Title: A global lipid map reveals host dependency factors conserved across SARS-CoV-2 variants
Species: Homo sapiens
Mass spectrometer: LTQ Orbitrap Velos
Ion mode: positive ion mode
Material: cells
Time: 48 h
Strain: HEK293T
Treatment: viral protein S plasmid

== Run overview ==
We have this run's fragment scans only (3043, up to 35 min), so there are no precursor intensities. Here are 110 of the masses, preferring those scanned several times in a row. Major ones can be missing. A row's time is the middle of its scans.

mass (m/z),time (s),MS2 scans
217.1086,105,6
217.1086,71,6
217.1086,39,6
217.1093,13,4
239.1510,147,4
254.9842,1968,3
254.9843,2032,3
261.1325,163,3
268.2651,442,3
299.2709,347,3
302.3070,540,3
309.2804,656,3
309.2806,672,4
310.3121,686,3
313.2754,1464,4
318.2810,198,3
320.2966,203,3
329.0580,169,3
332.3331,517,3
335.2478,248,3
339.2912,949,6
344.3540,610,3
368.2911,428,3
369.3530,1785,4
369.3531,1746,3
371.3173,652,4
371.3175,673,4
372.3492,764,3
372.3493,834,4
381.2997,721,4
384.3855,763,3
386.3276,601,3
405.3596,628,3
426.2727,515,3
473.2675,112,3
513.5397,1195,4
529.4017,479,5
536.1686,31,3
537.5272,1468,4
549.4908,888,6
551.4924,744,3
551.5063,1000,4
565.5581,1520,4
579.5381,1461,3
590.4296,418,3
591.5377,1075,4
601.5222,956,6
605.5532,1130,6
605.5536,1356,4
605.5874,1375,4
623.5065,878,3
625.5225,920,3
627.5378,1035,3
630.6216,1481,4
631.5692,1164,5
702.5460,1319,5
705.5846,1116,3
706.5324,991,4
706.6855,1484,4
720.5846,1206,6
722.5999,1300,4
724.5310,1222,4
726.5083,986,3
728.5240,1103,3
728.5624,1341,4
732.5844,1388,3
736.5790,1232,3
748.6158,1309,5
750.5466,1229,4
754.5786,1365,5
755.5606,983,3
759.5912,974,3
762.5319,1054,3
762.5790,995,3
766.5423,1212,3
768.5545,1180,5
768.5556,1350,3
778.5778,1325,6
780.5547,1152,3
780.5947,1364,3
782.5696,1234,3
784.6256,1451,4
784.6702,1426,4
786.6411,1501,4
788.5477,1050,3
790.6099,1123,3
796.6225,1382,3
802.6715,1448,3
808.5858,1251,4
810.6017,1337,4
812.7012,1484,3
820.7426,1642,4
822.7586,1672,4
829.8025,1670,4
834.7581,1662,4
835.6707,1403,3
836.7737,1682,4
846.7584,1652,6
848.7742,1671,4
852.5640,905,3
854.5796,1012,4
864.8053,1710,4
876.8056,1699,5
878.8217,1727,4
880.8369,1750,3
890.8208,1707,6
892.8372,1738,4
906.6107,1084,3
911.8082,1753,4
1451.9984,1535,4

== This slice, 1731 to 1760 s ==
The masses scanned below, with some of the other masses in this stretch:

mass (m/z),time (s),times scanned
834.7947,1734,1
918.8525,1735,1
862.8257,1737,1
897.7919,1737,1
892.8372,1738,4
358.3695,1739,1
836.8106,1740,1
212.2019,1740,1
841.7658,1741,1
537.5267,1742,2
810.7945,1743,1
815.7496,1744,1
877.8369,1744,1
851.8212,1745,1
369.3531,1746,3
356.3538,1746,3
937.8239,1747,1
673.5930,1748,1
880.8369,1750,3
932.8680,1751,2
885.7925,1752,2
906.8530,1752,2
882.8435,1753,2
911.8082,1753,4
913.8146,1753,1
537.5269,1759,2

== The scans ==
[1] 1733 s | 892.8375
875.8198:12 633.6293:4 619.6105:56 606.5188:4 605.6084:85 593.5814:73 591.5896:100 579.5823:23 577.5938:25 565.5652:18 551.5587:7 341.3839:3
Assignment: Tentative composition C56H110NO6+.

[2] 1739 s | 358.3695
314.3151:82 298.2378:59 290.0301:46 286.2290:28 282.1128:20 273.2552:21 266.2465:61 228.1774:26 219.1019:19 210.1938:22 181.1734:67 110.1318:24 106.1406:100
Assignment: Tentative composition C22H48NO2+.

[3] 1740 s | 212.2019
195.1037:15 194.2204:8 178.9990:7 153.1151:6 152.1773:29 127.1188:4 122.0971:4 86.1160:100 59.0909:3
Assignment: Tentative composition C13H26NO+. This scan alone may not settle the call. Much of the strong signal is not assigned to this ion.

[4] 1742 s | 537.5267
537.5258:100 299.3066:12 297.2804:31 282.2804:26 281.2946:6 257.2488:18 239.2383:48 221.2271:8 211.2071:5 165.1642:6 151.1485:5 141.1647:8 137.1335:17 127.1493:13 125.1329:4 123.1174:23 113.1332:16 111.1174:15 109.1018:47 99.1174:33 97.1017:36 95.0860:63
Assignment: Candidate ion formulas, none certain: C35H69O3+, score 0.85. Top candidate: [M+H]+ of C35H68O3. If C35H69O3+: peaks explained: 297.2804 C19H37O2+, 257.2488 C16H33O2+, 239.2383 C16H31O+, 221.2271 C16H29+, 211.2071 C14H27O+, 165.1642 C12H21+, 151.1485 C11H19+, 141.1647 C10H21+, 137.1335 C10H17+, 127.1493 C9H19+, 125.1329 C9H17+, 123.1174 C9H15+, 113.1332 C8H17+, 111.1174 C8H15+, 109.1018 C8H13+, 99.1174 C7H15+, 97.1017 C7H13+, 95.0860 C7H11+.

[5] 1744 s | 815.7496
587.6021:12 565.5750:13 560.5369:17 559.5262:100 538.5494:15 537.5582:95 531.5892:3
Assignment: Tentative composition C51H100NaO5+. This ion alone may not settle the call.

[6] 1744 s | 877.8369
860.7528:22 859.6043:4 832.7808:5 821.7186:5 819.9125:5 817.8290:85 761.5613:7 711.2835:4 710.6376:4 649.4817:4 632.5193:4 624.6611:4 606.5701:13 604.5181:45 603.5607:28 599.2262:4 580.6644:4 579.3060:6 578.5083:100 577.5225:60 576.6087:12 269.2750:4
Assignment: Tentative composition C55H109N2O5+. This scan alone may not settle the call.

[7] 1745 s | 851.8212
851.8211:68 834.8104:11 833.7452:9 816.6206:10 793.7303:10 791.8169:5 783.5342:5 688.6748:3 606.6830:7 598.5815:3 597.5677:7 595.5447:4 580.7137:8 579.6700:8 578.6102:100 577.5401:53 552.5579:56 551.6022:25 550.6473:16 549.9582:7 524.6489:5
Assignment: Tentative composition C53H107N2O5+. This scan alone may not settle the call.

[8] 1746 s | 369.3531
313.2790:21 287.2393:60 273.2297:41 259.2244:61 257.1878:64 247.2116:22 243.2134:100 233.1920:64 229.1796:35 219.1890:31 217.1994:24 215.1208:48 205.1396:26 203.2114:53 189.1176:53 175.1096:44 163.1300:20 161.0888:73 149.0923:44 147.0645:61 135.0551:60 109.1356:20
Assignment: Tentative composition C27H45+. Much of the strong signal is not assigned to this ion.

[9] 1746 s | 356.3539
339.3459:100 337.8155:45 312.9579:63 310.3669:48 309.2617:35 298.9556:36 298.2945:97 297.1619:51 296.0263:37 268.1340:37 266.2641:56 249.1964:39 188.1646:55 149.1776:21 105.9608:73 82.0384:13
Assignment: Ion formula C22H46NO2+; adduct and structure open. Much of the strong signal is not assigned to this ion.

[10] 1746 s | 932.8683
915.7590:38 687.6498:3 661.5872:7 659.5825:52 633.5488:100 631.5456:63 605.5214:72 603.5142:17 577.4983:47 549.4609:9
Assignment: C59H114NO6+; most likely C59H110O6 as [M+NH4]+. No structure assigned. Much of the strong signal is not assigned to this ion.

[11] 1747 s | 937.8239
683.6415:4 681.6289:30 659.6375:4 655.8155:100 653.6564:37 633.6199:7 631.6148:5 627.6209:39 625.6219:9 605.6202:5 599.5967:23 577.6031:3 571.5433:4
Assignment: Elutes with scan 10, and the two masses fit one molecule, C59H110O6, as [M+NH4]+ there and [M+Na]+ here. The ion is then C59H110NaO6+.

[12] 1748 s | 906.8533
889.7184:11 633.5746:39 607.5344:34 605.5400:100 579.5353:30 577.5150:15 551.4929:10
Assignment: Tentative composition C57H112NO6+.
Peak formulas, by exact mass:
  633.5746 C40H75NO4+•
  607.5344 C38H71O5+
  605.5400 C38H71NO4+•

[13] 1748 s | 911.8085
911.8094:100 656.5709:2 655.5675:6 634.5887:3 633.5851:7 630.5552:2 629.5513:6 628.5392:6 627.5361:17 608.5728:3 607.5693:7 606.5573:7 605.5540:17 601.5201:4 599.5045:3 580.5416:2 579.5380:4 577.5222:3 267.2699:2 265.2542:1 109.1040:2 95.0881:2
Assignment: C57H108NaO6+; most likely C57H108O6 as [M+Na]+. No structure assigned.
Peak formulas, by exact mass:
  911.8094 C57H108NaO6+ (precursor)
  655.5675 C41H76NaO4+
  633.5851 C41H77O4+
  629.5513 C39H74NaO4+
  627.5361 C39H72NaO4+
  607.5693 C39H75O4+
  605.5540 C39H73O4+
  601.5201 C37H70NaO4+
  599.5045 C37H68NaO4+
  579.5380 C37H71O4+
  577.5222 C37H69O4+
  267.2699 C18H35O+
  265.2542 C18H33O+

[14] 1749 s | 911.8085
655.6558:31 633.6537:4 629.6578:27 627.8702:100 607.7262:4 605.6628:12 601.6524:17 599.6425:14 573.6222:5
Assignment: Ion formula C57H108NaO6+; adduct and structure open. This scan alone may not settle the call.

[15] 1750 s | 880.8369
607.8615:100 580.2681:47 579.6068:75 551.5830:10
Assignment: Ion formula C55H110NO6+; adduct and structure open. This scan alone may not settle the call. Much of the strong signal is not assigned to this ion.

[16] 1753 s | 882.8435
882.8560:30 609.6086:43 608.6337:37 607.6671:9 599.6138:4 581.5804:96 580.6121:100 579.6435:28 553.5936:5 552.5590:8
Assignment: Tentative composition C55H110NO6+. The selected precursor is its M+2 isotope peak.

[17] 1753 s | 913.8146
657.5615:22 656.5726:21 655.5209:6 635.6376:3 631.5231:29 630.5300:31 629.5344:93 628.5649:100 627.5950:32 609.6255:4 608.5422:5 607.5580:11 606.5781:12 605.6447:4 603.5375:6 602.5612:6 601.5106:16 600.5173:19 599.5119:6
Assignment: Tentative composition C57H108NaO6+. The selected precursor is its M+2 isotope peak.

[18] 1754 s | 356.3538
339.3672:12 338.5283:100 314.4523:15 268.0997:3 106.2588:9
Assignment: Ion formula C22H46NO2+; adduct and structure open. Much of the strong signal is not assigned to this ion.

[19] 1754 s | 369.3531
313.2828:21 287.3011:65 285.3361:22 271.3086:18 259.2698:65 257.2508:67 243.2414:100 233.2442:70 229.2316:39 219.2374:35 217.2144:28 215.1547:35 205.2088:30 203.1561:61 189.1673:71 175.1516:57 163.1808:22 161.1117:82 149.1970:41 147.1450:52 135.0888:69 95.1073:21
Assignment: Ion formula C27H45+; adduct and structure open. This scan alone may not settle the call. Much of the strong signal is not assigned to this ion.

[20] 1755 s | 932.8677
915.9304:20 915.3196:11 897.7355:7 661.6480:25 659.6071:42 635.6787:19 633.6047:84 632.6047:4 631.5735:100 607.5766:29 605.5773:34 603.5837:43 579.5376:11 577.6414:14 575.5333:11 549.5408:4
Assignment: Ion formula C59H114NO6+; adduct and structure open.

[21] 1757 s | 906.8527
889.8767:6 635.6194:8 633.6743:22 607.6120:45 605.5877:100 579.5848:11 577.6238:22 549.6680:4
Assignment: Comes out with scan 13, and together they fit one molecule, C57H108O6, as [M+Na]+ there and [M+NH4]+ here. The ion is then C57H112NO6+.

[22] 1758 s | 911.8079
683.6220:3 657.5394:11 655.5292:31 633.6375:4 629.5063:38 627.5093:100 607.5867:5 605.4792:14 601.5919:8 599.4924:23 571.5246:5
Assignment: Ion formula C57H108NaO6+; adduct and structure open. This scan alone may not settle the call.

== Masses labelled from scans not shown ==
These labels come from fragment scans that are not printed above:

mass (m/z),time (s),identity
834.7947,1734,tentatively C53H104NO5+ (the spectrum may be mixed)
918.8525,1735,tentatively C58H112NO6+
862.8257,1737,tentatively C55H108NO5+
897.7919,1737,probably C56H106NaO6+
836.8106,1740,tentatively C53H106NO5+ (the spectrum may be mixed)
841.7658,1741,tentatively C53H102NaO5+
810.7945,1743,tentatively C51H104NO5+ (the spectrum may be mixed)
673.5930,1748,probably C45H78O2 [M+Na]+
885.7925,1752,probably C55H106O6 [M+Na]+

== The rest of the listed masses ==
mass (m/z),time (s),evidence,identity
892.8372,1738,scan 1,tentatively C56H110NO6+
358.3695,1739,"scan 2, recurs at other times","tentatively C22H48NO2+ (perhaps background, or a peak's tail)"
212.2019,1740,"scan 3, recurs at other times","tentatively C13H26NO+ (the spectrum may be mixed) (perhaps background, or a peak's tail)"
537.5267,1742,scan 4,unassigned
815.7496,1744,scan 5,tentatively C51H100NaO5+
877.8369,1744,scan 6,tentatively C55H109N2O5+
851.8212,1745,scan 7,tentatively C53H107N2O5+
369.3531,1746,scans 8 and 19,tentatively C27H45+ (the spectrum may be mixed)
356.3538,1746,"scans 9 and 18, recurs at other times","probably C22H46NO2+ (the spectrum may be mixed) (perhaps background, or a peak's tail)"
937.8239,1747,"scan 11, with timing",probably [M+Na]+ of the molecule that gives 932.8680 (C59H110O6)
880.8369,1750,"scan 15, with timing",probably [M+NH4]+ of the molecule that gives 885.7925 (C55H106O6)
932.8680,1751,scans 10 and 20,probably C59H110O6 [M+NH4]+ (the spectrum may be mixed)
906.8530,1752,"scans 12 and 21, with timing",probably [M+NH4]+ of the molecule that gives 911.8082 (C57H108O6)
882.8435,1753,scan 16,perhaps an isotope peak of C55H110NO6+
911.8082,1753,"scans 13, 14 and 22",probably C57H108O6 [M+Na]+
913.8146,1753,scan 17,perhaps an isotope peak of C57H108NaO6+
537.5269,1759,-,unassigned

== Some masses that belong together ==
- At 1751 s, 2 masses probably come from one molecule, C59H110O6: 932.8680 [M+NH4]+ and 937.8239 [M+Na]+.
- At 1752 s, 2 masses probably come from one molecule, C55H106O6: 885.7925 [M+Na]+ and 880.8369 [M+NH4]+.
- At 1753 s, 2 masses probably come from one molecule, C57H108O6: 911.8082 [M+Na]+ and 906.8530 [M+NH4]+.